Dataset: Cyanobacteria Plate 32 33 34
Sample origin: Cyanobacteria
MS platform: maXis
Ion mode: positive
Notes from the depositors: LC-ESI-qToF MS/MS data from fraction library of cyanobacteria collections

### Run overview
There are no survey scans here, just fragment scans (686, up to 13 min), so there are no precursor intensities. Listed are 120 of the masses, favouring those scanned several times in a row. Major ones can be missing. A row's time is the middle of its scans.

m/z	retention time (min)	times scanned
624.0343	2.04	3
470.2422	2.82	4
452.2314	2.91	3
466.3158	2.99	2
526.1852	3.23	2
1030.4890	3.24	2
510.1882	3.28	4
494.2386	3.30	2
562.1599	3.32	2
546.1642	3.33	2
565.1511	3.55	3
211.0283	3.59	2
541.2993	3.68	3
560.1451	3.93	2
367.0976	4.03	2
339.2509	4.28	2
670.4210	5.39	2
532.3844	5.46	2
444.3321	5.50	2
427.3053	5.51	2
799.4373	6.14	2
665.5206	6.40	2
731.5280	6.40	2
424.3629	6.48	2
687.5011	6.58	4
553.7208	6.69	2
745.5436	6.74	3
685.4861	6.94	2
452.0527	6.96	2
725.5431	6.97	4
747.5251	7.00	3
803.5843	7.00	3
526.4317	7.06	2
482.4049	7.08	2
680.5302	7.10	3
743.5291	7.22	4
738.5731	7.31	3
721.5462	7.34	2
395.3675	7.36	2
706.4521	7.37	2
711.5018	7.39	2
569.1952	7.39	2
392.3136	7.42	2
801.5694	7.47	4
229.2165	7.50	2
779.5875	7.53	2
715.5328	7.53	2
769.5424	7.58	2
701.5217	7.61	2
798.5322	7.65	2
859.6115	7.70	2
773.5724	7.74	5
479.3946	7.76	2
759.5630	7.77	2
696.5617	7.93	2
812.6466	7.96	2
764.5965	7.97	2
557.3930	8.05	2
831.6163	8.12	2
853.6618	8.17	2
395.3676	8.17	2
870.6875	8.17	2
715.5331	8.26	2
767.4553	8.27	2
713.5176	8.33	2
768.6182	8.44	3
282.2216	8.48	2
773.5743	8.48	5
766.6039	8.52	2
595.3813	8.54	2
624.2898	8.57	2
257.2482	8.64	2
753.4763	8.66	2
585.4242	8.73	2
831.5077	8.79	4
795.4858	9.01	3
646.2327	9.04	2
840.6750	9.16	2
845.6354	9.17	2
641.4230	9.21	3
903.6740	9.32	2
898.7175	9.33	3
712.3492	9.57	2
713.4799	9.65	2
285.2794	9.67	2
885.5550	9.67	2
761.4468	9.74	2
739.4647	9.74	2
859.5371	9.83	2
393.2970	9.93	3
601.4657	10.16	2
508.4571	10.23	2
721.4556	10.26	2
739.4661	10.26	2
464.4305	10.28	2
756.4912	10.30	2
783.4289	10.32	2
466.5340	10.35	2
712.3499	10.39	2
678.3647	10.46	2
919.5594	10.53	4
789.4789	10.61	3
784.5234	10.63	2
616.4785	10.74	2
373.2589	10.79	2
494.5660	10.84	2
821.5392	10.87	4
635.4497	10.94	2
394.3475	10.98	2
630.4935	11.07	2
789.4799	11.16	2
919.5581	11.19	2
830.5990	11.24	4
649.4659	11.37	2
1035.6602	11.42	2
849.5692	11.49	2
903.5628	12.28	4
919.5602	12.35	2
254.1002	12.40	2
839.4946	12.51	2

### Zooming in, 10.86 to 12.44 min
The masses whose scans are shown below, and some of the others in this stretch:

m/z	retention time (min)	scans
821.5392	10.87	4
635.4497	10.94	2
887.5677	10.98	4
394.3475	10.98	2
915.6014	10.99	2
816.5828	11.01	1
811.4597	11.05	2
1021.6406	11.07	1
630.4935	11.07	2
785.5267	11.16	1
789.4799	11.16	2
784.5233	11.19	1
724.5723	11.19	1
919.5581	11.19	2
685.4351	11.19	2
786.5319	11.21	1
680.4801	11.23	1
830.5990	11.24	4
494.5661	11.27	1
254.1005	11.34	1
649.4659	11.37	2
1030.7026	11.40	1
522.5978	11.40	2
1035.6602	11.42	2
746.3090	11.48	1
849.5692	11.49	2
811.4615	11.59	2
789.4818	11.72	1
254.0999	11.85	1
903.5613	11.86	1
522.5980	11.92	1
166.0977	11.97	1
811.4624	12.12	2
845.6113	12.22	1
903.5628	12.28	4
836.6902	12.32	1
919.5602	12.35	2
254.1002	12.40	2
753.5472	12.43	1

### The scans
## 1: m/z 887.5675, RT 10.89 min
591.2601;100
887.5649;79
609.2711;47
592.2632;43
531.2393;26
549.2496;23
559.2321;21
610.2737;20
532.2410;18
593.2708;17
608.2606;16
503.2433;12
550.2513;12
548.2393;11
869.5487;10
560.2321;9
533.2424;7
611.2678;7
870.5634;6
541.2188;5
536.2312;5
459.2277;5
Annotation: Tentative composition C55H75N4O6+. Estimated probability 0.77. Class: Tetrapyrroles and derivatives. A better scan would help confirm this.
Fragment ions: 459.2277 = C28H31N2O4+; 531.2393 = C33H31N4O3+; 532.2410 = C30H34N3O6+; 548.2393 = C35H34NO5+; 549.2496 = C33H33N4O4+; 559.2321 = C34H31N4O4+; 591.2601 = C35H35N4O5+; 608.2606 = C35H36N4O6+•; 609.2711 = C35H37N4O6+; 887.5649 = precursor
Ranked candidates for C55H74N4O6 [M+H]+: Bacteriochlorophyll B, CC=C1c2cc3[nH]c4c(c3C)C(=O)C(C(=O)OC)c4c3nc(cc4[nH]c(cc(n2)C1C)c(C(C)=O)c4C)C(C)C3CCC(=O)OCC=C(C)CCCC(C)CCCC(C)CCCC(C)C 0.17; C=Cc1c2[nH]c(c1C)C=C1NC(=C3c4[nH]c(c(C)c4C(=O)C3C(=O)OC)C=c3[nH]c(c(C=O)c3CC)=C2)C(CCC(=O)OCC=C(C)CCCC(C)CCCC(C)CCCC(C)C)C1C 0.03; none of these 0.80

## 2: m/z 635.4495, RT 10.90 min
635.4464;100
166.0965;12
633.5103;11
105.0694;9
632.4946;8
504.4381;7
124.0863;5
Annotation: Ion C35H64NaO8+, likely [M+Na]+ of C35H64O8; structure open. A better scan would help confirm this. Estimated probability 0.80.
Fragment ions: 105.0694 = C8H9+; 635.4464 = precursor

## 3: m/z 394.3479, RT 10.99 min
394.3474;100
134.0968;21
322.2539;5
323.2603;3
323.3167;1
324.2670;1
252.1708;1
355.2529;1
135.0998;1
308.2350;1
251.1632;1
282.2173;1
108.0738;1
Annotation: Tentatively DODPA, CC(C)(C)CC(C)(C)c1ccc(Nc2ccc(C(C)(C)CC(C)(C)C)cc2)cc1 (C28H43N, [M+H]+). Estimated probability 0.70.
Fragment ions: 134.0968 = C9H12N+; 308.2350 = C22H30N+; 322.2539 = C23H32N+; 323.2603 = C23H33N+•; 324.2670 = C23H34N+; 394.3474 = precursor
Ranked candidates for C28H43N [M+H]+: DODPA, CC(C)(C)CC(C)(C)c1ccc(Nc2ccc(C(C)(C)CC(C)(C)C)cc2)cc1 0.70; CCCCCC(C)(C)c1ccc(Nc2ccc(C(C)(C)CCCCC)cc2)cc1 0.12; CCC(C)(C)C(C)(C)c1ccc(Nc2ccc(C(C)(C)C(C)(C)CC)cc2)cc1 0.04; none of these 0.14

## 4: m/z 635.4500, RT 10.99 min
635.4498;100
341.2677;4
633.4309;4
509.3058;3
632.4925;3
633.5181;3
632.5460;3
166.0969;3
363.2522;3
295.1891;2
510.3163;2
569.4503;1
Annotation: Tentative composition C35H64NaO8+. Estimated probability 0.52.
Fragment ions: 509.3058 = C26H46NaO8+; 635.4498 = precursor

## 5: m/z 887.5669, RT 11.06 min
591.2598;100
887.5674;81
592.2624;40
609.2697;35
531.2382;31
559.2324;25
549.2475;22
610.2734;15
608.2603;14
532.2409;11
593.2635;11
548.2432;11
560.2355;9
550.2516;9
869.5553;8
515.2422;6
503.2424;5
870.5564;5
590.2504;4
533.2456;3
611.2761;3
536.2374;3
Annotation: Tentative composition C55H75N4O6+. A better scan would help confirm this. Estimated probability 0.82.
Fragment ions: 531.2382 = C33H31N4O3+; 548.2432 = C35H34NO5+; 549.2475 = C33H33N4O4+; 559.2324 = C34H31N4O4+; 591.2598 = C35H35N4O5+; 608.2603 = C35H36N4O6+•; 609.2697 = C35H37N4O6+; 869.5553 = C55H73N4O5+; 887.5674 = precursor
Ranked candidates for C55H74N4O6 [M+H]+: Bacteriochlorophyll B, CC=C1c2cc3[nH]c4c(c3C)C(=O)C(C(=O)OC)c4c3nc(cc4[nH]c(cc(n2)C1C)c(C(C)=O)c4C)C(C)C3CCC(=O)OCC=C(C)CCCC(C)CCCC(C)CCCC(C)C 0.15; none of these 0.85

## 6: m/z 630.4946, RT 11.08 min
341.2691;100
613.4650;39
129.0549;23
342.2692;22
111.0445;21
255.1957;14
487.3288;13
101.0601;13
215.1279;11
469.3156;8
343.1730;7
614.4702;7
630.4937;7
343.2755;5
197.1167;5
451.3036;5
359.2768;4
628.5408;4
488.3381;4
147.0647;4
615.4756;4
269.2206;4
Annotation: Ion C35H68NO8+, likely [M+NH4]+ of C35H64O8; structure open. Estimated probability 0.91.
Fragment ions: 101.0601 = C5H9O2+; 111.0445 = C6H7O2+; 129.0549 = C6H9O3+; 197.1167 = C11H17O3+; 215.1279 = C11H19O4+; 255.1957 = C15H27O3+; 341.2691 = C20H37O4+; 343.1730 = C17H27O7+; 359.2768 = C20H39O5+; 487.3288 = C26H47O8+; 613.4650 = C35H65O8+; 630.4937 = precursor

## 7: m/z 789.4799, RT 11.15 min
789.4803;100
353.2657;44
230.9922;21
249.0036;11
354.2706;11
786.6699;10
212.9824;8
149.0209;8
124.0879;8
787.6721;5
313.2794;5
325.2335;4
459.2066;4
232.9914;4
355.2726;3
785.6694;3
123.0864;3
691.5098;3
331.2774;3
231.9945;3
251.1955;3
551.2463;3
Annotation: A weak lead: SQDG 30:0, C39H74O12S, [M+Na]+. Estimated probability 0.58.
Fragment ions: 149.0209 = C6H6NaO3+; 212.9824 = C6H6NaO5S+; 325.2335 = C17H34NaO4+; 353.2657 = C19H38NaO4+; 551.2463 = C23H44NaO11S+; 691.5098 = C39H72NaO8+; 789.4803 = precursor

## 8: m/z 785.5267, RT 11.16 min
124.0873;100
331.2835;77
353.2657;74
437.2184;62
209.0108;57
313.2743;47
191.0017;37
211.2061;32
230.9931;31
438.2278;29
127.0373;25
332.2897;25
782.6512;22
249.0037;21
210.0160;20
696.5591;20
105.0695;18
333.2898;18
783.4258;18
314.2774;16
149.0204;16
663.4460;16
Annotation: Fragments with one fitting formula: 105.0695 C8H9+. Formula: undetermined. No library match.

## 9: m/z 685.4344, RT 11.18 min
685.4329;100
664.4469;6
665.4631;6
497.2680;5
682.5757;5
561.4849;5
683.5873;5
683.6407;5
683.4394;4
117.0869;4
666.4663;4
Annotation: Tentative composition C42H63NaO4P+. Another ion of the same compound would help confirm this.

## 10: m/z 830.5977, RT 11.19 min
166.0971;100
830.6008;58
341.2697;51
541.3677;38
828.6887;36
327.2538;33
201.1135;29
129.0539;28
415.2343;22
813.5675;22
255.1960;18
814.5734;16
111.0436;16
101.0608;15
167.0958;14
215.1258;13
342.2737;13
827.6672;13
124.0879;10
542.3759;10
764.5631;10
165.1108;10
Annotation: Tentative composition C45H84NO12+. A better scan would help confirm this.

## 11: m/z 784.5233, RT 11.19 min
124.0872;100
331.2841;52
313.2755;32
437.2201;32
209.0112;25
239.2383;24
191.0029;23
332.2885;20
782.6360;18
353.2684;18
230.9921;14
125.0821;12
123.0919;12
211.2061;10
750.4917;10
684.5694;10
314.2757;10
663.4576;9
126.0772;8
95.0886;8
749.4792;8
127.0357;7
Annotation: Comes out with scan 7, and together they fit one molecule, C39H74O12S, as [M+Na]+ there and [M+NH4]+ here. Without that clue: Fragments with one fitting formula: 123.0919 C7H11N2+. Formula: undetermined. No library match.

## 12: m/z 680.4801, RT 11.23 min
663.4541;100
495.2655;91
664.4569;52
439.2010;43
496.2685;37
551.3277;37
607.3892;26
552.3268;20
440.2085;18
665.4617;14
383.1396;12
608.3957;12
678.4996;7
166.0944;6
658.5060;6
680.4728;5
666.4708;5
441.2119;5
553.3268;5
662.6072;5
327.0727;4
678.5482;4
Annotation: Likely Tris(2,4-di-tert-butylphenyl)phosphate, CC(C)(C)c1ccc(OP(=O)(Oc2ccc(C(C)(C)C)cc2C(C)(C)C)Oc2ccc(C(C)(C)C)cc2C(C)(C)C)c(C(C)(C)C)c1 (C42H63O4P, [M+NH4]+). Estimated probability 0.78.
Fragment ions: 383.1396 = C22H24O4P+; 439.2010 = C26H32O4P+; 440.2085 = C26H33O4P+•; 495.2655 = C30H40O4P+; 551.3277 = C34H48O4P+; 552.3268 = C33H47NO4P+; 607.3892 = C38H56O4P+; 608.3957 = C38H57O4P+•; 663.4541 = C42H64O4P+; 664.4569 = C42H65O4P+•; 680.4728 = precursor
Ranked candidates for C42H63O4P [M+NH4]+: Tris(2,4-di-tert-butylphenyl)phosphate, CC(C)(C)c1ccc(OP(=O)(Oc2ccc(C(C)(C)C)cc2C(C)(C)C)Oc2ccc(C(C)(C)C)cc2C(C)(C)C)c(C(C)(C)C)c1 0.78; none of these 0.22

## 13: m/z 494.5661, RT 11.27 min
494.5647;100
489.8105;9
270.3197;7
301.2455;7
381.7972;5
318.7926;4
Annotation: Tentative composition C34H72N+.

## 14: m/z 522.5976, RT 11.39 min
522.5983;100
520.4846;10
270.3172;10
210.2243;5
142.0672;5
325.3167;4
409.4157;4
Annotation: Tentative composition C36H76N+.

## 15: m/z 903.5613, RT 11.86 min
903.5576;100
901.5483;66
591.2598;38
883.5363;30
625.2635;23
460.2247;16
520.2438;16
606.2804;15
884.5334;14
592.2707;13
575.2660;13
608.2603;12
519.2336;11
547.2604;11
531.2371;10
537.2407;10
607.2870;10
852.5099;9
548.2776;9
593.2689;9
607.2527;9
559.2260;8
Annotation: Tentative composition C55H75N4O7+. A better scan would help confirm this. Estimated probability 0.72.
Fragment ions: 519.2336 = C29H33N3O6+•; 520.2438 = C29H34N3O6+; 537.2407 = C33H33N2O5+; 547.2604 = C35H35N2O4+; 559.2260 = C35H31N2O5+; 575.2660 = C35H35N4O4+; 591.2598 = C35H35N4O5+; 592.2707 = C37H38NO6+; 606.2804 = C36H38N4O5+•; 607.2527 = C35H35N4O6+; 607.2870 = C36H39N4O5+; 608.2603 = C37H38NO7+; 625.2635 = C35H37N4O7+; 852.5099 = C55H68N2O6+•; 903.5576 = precursor

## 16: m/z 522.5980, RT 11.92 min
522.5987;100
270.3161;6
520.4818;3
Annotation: Composition C36H76N+; not identified further. A better scan would help confirm this. Estimated probability 0.98.
Fragment ions: 270.3161 = C18H40N+; 522.5987 = precursor

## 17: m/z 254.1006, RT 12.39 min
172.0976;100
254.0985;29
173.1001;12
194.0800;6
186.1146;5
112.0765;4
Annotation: Ion C10H17NNaO5+, likely [M+Na]+ of C10H17NO5; structure open. Estimated probability 0.91.
Fragment ions: 172.0976 = C8H14NO3+; 194.0800 = C10H12NO3+; 254.0985 = precursor
Ranked candidates for C10H17NO5 [M+Na]+: 2-[acetyl(2-acetyloxyethyl)amino]ethyl acetate, CC(=O)OCCN(CCOC(C)=O)C(C)=O 0.42; (2-acetamido-3-acetyloxybutyl) acetate, CC(=O)NC(COC(C)=O)C(C)OC(C)=O 0.04; CC(=O)OCC(COC(C)=O)N(C)C(C)=O (in silico) 0.03; none of these 0.51

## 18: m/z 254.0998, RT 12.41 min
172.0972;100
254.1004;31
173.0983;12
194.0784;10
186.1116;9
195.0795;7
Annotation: Ion C10H17NNaO5+, likely [M+Na]+ of C10H17NO5; structure open. Estimated probability 0.91. Class: Carboxylic acids and derivatives.
Fragment ions: 172.0972 = C8H14NO3+; 186.1116 = C9H16NO3+; 194.0784 = C8H13NNaO3+; 254.1004 = precursor
Ranked candidates for C10H17NO5 [M+Na]+: 2-[acetyl(2-acetyloxyethyl)amino]ethyl acetate, CC(=O)OCCN(CCOC(C)=O)C(C)=O 0.42; (2-acetamido-3-acetyloxybutyl) acetate, CC(=O)NC(COC(C)=O)C(C)OC(C)=O 0.04; CC(=O)OCC(COC(C)=O)N(C)C(C)=O (in silico) 0.03; none of these 0.51

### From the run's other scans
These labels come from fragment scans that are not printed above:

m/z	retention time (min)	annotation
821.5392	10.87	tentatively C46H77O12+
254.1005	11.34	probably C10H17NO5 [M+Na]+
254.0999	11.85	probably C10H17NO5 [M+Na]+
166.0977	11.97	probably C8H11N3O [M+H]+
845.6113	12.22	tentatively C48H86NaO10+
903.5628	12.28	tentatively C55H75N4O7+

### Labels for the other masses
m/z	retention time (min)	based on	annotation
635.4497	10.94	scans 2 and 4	probably C35H64O8 [M+Na]+
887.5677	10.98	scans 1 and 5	tentatively C55H75N4O6+
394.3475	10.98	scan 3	tentatively DODPA, C28H43N [M+H]+, usually a lab contaminant
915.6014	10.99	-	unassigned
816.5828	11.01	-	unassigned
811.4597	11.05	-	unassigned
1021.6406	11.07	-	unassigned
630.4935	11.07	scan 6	probably C35H64O8 [M+NH4]+
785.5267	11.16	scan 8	unassigned
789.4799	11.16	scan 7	tentatively SQDG 30:0, C39H74O12S [M+Na]+
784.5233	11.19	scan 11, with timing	probably [M+NH4]+ of the molecule that gives 789.4799 (tentatively SQDG 30:0)
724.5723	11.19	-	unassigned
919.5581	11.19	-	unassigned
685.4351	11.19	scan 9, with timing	probably [M+Na]+ of the molecule that gives 680.4801 (likely Tris(2,4-di-tert-butylphenyl)phosphate), usually a lab contaminant
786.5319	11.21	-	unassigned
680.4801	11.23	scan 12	likely Tris(2,4-di-tert-butylphenyl)phosphate, C42H63O4P [M+NH4]+, usually a lab contaminant
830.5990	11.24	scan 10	tentatively C45H84NO12+
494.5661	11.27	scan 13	tentatively C34H72N+
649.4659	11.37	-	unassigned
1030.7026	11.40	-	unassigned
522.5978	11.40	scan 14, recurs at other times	tentatively C36H76N+ (perhaps background, or a peak's tail)
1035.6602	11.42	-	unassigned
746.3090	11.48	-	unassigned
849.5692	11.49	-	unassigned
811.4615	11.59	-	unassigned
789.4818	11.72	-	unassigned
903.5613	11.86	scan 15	tentatively C55H75N4O7+
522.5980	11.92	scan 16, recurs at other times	probably C36H76N+ (perhaps background, or a peak's tail)
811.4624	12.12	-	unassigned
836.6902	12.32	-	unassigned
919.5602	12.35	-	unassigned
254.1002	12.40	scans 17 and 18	probably C10H17NO5 [M+Na]+
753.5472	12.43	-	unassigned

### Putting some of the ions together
- At 11.16 min, 2 masses probably come from one molecule, tentatively SQDG 30:0 (C39H74O12S): 789.4799 [M+Na]+ and 784.5233 [M+NH4]+.
- At 11.23 min, 2 masses probably come from one molecule, likely Tris(2,4-di-tert-butylphenyl)phosphate (C42H63O4P), usually a lab contaminant: 680.4801 [M+NH4]+ and 685.4351 [M+Na]+.